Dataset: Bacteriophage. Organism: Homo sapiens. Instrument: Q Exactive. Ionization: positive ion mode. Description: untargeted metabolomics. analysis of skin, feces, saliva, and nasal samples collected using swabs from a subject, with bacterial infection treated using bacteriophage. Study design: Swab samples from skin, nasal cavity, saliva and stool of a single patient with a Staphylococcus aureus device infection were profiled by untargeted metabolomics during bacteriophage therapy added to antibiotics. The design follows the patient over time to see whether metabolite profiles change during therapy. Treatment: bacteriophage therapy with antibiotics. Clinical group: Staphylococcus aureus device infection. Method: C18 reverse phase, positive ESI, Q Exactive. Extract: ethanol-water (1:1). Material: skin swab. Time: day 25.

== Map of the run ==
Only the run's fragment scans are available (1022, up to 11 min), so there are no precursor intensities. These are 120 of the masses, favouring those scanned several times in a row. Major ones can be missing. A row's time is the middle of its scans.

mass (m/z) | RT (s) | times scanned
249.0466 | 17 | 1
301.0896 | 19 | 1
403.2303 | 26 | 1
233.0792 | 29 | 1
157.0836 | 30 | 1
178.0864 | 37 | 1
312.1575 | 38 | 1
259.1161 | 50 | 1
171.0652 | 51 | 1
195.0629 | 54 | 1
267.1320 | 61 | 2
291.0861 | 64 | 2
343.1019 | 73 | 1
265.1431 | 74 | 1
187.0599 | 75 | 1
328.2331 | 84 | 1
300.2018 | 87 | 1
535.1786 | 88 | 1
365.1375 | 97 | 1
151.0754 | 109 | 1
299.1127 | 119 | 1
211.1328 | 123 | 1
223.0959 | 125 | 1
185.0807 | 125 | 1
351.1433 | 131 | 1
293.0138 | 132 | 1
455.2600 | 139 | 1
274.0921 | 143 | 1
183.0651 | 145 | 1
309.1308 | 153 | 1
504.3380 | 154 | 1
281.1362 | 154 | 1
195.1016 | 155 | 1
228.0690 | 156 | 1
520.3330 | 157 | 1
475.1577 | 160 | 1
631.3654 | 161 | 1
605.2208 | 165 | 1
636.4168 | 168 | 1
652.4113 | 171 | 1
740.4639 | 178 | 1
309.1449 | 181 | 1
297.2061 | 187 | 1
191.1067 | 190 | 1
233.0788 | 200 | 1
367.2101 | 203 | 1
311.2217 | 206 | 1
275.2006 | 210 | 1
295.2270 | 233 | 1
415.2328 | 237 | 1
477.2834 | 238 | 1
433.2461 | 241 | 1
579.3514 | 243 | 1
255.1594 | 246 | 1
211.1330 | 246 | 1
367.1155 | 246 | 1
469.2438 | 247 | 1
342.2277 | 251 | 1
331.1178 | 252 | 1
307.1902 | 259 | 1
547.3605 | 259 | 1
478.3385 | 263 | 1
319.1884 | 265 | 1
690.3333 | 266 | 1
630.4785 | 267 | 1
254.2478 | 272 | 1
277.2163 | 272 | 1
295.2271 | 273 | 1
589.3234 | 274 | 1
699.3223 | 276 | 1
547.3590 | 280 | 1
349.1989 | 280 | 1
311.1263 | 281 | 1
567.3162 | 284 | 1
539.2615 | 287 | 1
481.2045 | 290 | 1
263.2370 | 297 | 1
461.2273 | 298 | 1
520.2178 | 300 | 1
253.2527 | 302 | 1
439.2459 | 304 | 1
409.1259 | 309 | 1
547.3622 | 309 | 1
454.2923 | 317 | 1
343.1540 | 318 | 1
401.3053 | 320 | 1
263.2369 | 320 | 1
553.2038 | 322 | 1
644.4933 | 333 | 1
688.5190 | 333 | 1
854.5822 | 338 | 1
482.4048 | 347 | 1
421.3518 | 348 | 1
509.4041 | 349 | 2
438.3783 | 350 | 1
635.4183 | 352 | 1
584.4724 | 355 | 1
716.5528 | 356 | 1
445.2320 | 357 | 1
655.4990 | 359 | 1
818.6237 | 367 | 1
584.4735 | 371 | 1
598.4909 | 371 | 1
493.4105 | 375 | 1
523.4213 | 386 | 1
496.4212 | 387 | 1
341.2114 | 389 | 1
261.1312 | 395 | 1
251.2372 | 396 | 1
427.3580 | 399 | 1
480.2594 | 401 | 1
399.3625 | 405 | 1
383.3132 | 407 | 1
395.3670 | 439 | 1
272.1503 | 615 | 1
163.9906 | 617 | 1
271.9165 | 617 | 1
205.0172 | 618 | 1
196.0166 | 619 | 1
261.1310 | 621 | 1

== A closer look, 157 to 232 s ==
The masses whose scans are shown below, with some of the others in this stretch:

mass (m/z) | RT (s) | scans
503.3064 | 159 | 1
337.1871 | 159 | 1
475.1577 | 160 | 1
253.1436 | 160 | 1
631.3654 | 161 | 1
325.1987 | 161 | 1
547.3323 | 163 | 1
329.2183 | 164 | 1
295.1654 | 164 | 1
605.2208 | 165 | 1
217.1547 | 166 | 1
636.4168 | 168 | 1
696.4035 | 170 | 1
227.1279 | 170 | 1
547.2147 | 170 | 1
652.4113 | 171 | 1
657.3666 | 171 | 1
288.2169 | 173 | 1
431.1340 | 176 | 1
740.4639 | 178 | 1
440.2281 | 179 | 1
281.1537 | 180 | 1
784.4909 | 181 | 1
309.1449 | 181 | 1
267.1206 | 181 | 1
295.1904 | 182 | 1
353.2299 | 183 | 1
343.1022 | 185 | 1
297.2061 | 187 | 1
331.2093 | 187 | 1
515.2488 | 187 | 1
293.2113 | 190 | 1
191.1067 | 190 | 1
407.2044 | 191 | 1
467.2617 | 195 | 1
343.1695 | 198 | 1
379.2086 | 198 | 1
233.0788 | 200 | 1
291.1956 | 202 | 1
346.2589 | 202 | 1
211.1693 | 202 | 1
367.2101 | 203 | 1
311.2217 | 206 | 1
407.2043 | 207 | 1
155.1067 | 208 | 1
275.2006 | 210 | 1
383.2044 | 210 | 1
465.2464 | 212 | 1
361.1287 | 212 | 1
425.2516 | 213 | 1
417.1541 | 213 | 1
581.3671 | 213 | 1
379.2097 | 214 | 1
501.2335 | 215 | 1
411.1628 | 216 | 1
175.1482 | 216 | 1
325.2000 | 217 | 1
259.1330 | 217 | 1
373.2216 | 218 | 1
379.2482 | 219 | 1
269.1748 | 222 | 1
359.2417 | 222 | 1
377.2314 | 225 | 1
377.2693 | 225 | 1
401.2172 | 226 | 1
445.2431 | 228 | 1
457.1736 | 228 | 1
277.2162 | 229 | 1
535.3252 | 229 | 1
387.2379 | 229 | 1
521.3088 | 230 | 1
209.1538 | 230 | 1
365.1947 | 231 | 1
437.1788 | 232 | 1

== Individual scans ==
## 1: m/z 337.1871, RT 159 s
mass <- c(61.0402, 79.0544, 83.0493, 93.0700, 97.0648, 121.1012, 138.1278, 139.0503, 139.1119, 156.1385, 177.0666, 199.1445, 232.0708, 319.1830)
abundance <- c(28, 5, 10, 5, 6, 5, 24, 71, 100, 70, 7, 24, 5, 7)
Tentative formulas, best first: C16H25N4O4+, score 0.62. Top candidate: [M+H]+ of C16H24N4O4. Assuming C16H25N4O4+: peaks explained: 156.1385 C9H18NO+, 139.1119 C9H15O+, 139.0503 C6H7N2O2+.

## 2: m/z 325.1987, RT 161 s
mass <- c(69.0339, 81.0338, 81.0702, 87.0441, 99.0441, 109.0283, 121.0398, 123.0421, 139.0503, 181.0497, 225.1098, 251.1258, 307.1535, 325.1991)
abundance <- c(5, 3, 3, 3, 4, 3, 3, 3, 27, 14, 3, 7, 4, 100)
Ion formula probably C16H30NaO5+.

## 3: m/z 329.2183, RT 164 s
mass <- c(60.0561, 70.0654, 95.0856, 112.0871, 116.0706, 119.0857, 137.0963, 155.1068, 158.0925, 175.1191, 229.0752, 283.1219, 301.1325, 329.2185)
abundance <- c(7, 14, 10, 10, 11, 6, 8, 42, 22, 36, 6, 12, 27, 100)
Ion C15H29N4O4+, likely [M+H]+ of C15H28N4O4; structure open. Class: Carboxylic acids and derivatives.

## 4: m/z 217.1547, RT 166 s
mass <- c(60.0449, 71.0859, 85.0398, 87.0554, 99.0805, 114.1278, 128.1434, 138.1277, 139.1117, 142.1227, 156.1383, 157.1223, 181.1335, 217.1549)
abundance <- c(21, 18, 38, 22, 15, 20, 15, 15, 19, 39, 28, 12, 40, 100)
Fragment formulas: 181.1335 C10H17N2O+, 142.1227 C8H16NO+, 85.0398 C3H5N2O+. Ion C10H21N2O3+, likely [M+H]+ of C10H20N2O3; structure open.

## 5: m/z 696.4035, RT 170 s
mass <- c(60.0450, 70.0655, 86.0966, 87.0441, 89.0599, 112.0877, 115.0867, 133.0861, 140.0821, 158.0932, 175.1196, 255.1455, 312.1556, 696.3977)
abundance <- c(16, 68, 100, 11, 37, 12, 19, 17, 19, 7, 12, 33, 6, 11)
Ion C31H54N9O9+, likely [M+H]+ of C31H53N9O9; structure open. Class: Polypeptides.

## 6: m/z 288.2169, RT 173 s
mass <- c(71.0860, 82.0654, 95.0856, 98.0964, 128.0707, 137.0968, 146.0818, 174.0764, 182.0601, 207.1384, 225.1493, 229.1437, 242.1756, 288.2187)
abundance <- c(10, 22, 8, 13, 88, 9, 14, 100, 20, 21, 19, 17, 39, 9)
The ion is C15H30NO4+.

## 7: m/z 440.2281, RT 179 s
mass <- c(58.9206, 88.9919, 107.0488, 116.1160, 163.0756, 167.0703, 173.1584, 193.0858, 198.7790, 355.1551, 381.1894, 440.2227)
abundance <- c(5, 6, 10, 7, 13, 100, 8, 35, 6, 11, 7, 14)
Assigned ions: 355.1551 C21H23O5+, 193.0858 C11H13O3+, 167.0703 C9H11O3+, 163.0756 C10H11O2+. Ion C22H34NO8+, likely [M+NH4]+ of C22H30O8; structure open.
Chance of each structure for C22H30O8 [M+NH4]+:
  5,5'-Dimethoxysecoisolariciresinol, COc1cc(CC(CO)C(CO)Cc2cc(OC)c(O)c(OC)c2)cc(OC)c1O (34%)
  COc1cc(CC(O)C(O)CC(O)CCc2cc(OC)c(O)c(OC)c2)ccc1O (5%)
  other (61%)

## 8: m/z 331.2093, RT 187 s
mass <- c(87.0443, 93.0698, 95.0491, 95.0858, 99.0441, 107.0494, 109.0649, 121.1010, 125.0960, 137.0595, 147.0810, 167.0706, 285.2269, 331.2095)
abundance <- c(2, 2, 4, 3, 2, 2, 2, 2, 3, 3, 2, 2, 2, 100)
Ion C15H32NaO6+, likely [M+Na]+ of C15H32O6; structure open. Another ion of the same compound would help confirm this.

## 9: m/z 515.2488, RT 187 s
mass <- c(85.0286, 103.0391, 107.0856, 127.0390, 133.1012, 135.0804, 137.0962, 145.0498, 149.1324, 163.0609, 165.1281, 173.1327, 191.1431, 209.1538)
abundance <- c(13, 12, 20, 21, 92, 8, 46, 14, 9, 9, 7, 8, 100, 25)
The ion is C25H39O11+. Class: Saccharolipids.

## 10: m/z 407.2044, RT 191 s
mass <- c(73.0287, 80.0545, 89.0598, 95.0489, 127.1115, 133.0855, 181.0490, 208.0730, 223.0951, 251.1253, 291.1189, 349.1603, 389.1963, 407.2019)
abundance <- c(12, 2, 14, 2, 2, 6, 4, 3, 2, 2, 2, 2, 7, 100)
Ion C20H32NaO7+, likely [M+Na]+ of C20H32O7; structure open.

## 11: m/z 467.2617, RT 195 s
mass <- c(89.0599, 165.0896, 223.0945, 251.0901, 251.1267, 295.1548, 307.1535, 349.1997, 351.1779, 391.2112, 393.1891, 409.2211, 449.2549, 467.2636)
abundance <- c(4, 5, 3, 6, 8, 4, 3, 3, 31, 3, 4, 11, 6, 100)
Fragment formulas: 393.1891 C19H30NaO7+, 351.1779 C17H28NaO6+, 295.1548 C16H23O5+, 251.0901 C11H16NaO5+, 165.0896 C8H14NaO2+, 89.0599 C4H9O2+. Ion formula probably C23H40NaO8+.

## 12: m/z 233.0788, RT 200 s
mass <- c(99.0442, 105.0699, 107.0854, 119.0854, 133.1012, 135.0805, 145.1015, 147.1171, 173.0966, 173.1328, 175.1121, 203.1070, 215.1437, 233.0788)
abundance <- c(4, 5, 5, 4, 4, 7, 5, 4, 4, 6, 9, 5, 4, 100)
Assigned ions: 135.0805 C9H11O+, 107.0854 C8H11+, 105.0699 C8H9+, 99.0442 C5H7O2+. Ion formula probably C11H14NaO4+.

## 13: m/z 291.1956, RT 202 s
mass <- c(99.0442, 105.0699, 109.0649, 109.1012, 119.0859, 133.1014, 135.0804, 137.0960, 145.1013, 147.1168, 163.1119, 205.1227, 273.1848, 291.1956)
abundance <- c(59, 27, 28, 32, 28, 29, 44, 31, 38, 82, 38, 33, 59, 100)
Peaks explained: 273.1848 C18H25O2+, 147.1168 C11H15+. Level 3: related to the [M+H-2H2O]+ ion of Dihydroartemisinin, CC1CCC2C(C)C(O)OC3OC4(C)CCC1C32OO4, with +C3H6 (+42.0470 Da). That gives C18H27O3+. The formula is firmer than the structure.

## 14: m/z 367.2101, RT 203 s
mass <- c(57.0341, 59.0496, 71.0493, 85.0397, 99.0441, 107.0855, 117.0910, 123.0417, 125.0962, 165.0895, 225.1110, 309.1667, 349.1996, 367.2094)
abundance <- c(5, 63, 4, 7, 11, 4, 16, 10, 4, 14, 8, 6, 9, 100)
Precursor loses H2O to 349.1996. Fragments with one fitting formula: 117.0910 C6H13O2+, 99.0441 C5H7O2+, 85.0397 C3H5N2O+, 71.0493 C4H7O+, 59.0496 C3H7O+. Tentative formulas, best first: C16H27N6O4+, score 0.25.

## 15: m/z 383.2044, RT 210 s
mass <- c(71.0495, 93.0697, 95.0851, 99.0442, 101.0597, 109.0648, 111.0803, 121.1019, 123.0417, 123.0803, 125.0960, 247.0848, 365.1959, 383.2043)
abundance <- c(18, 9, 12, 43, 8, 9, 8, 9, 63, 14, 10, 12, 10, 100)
Ion formula probably C18H32NaO7+. Another ion of the same compound would help confirm this.

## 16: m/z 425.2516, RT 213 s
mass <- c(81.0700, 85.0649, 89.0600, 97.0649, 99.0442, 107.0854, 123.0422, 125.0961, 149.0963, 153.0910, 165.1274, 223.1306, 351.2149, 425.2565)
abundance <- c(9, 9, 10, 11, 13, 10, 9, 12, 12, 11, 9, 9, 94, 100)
Fragments with one fitting formula: 149.0963 C10H13O+, 125.0961 C8H13O+, 107.0854 C8H11+, 99.0442 C5H7O2+, 97.0649 C6H9O+.

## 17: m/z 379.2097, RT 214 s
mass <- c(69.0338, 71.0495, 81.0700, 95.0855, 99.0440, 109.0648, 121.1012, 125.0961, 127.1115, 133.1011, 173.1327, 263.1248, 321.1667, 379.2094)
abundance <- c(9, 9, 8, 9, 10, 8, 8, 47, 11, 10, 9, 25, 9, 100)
Ion formula probably C19H32NaO6+. A better scan would help confirm this.

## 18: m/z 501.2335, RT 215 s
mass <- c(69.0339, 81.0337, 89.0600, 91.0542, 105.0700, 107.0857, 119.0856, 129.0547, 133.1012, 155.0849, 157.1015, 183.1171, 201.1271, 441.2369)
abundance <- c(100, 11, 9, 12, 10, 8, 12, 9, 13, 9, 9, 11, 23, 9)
Fragments: 201.1271 C14H17O+, 133.1012 C10H13+, 91.0542 C7H7+, 69.0339 C4H5O+. Formula only (level 4): ion C24H37O11+; adduct uncertain.

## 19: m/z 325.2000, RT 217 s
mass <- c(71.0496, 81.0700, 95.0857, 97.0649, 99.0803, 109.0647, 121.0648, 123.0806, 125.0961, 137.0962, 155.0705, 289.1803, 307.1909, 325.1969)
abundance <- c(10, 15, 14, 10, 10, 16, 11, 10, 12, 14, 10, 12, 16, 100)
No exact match. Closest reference: FA 18:3;O2 ([M+H-H2O]+ 293.2111), shifted by +31.9898 (+O2). That gives C18H29O5+. The scaffold is a hypothesis.

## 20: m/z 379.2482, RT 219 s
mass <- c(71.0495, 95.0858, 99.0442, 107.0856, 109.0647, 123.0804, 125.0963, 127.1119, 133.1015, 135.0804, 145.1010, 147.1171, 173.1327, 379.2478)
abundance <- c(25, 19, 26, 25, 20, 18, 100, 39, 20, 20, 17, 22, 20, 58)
Assigned product ions: 127.1119 C8H15O+, 125.0963 C8H13O+, 107.0856 C8H11+, 99.0442 C5H7O2+. The ion is C22H35O5+.

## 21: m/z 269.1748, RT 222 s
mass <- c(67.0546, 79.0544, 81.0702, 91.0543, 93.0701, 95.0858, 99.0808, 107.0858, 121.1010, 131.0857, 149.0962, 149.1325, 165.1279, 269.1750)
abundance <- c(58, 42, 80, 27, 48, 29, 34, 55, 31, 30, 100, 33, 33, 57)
The ion is C15H25O4+.

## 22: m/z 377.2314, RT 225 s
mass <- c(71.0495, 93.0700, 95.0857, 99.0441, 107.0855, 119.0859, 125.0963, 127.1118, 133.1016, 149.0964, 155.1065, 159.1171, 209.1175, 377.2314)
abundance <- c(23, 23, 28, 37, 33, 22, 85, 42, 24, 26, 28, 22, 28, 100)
Ion formula probably C22H33O5+.

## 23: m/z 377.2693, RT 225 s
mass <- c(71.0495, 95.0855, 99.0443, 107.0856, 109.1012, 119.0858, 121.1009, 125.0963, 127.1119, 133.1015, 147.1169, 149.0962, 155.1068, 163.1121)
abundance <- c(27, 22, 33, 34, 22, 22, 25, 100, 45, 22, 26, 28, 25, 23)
Formula only (level 4): ion C23H37O4+; adduct uncertain.

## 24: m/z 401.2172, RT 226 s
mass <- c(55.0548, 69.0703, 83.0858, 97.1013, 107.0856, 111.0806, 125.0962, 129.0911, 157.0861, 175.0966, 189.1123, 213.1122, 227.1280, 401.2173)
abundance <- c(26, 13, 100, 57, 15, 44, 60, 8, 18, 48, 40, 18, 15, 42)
Ion formula probably C20H33O8+.

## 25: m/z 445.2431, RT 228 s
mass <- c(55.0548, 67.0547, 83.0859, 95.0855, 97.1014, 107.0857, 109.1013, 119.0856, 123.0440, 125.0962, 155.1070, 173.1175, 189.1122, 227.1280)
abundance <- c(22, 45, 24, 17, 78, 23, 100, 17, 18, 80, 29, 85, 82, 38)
Ion C22H37O9+, likely [M+H]+ of C22H36O9; structure open.

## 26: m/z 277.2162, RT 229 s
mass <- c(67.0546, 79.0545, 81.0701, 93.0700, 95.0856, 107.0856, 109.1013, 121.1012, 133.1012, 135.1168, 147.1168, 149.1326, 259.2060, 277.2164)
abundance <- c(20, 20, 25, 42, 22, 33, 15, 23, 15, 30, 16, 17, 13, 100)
The ion is C18H29O2+.

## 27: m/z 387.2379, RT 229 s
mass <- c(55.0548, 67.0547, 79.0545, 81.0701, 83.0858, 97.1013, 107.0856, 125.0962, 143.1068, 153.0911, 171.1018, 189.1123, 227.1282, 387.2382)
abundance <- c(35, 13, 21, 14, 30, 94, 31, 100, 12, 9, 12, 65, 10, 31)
The ion is C20H35O7+.

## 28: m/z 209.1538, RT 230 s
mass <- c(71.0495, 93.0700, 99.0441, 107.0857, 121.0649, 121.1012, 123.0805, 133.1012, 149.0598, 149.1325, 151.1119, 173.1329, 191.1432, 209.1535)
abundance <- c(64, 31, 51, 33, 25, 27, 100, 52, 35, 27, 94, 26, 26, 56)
Assigned ions: 151.1119 C10H15O+, 133.1012 C10H13+, 123.0805 C8H11O+, 71.0495 C4H7O+. The ion is C13H21O2+.

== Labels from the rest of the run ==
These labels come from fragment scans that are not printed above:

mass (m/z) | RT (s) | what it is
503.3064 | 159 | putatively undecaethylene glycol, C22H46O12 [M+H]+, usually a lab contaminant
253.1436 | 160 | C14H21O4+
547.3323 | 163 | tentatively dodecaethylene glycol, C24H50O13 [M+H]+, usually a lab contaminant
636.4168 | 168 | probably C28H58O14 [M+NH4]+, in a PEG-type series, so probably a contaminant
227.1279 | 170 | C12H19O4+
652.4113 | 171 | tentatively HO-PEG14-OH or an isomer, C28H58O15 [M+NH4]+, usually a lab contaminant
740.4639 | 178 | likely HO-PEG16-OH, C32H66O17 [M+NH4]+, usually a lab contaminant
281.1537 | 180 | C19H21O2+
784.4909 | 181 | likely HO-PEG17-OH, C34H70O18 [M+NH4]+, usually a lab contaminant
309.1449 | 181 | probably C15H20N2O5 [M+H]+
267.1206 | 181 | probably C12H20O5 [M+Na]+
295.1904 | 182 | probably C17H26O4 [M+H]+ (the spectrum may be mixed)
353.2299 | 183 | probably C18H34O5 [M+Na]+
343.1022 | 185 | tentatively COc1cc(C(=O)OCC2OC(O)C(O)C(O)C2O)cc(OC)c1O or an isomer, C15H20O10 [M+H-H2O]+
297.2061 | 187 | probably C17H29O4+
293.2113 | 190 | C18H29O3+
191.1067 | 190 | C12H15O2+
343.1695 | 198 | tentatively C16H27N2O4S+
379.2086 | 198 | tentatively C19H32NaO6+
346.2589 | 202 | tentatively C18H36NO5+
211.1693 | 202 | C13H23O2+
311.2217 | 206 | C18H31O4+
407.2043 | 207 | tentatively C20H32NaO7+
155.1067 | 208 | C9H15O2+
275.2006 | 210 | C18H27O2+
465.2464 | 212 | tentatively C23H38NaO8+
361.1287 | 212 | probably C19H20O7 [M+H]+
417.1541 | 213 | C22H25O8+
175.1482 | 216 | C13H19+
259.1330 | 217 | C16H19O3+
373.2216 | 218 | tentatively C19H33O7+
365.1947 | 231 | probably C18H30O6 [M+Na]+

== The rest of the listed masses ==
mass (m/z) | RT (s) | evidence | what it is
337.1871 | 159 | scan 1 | unassigned
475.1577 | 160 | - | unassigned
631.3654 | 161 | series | probably a PEG-type polymer or detergent, in a series 44.026 Da apart in neutral mass
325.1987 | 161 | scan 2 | tentatively C16H30NaO5+
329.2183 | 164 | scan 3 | probably C15H28N4O4 [M+H]+
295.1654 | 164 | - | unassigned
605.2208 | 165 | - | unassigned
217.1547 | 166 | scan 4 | probably C10H20N2O3 [M+H]+
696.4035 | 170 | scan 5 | probably C31H53N9O9 [M+H]+
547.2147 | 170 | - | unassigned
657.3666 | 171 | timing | probably [M+Na]+ of the molecule that gives 652.4113 (tentatively HO-PEG14-OH or an isomer), usually a lab contaminant
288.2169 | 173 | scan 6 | C15H30NO4+
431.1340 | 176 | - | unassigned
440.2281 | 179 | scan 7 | probably C22H30O8 [M+NH4]+
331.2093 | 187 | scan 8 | probably C15H32O6 [M+Na]+
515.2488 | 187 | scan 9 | C25H39O11+
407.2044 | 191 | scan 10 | probably C20H32O7 [M+Na]+
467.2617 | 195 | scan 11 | tentatively C23H40NaO8+
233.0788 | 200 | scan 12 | tentatively C11H14NaO4+
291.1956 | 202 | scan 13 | C18H27O3+
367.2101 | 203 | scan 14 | unassigned
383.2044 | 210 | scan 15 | tentatively C18H32NaO7+
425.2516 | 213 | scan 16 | unassigned
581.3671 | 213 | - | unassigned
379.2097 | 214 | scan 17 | tentatively C19H32NaO6+
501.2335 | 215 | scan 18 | C24H37O11+
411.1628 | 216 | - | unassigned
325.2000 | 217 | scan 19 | C18H29O5+
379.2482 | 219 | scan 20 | C22H35O5+
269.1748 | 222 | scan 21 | C15H25O4+
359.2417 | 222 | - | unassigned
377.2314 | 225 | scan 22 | tentatively C22H33O5+
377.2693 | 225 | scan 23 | C23H37O4+
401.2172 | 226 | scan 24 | tentatively C20H33O8+
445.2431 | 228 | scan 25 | probably C22H36O9 [M+H]+
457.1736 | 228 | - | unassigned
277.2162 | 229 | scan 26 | C18H29O2+
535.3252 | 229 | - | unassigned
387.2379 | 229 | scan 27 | C20H35O7+
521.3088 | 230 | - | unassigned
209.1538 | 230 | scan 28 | C13H21O2+
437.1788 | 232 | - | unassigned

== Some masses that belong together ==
- At 171 s, 2 masses probably come from one molecule, tentatively HO-PEG14-OH or an isomer (C28H58O15), usually a lab contaminant: 652.4113 [M+NH4]+ and 657.3666 [M+Na]+.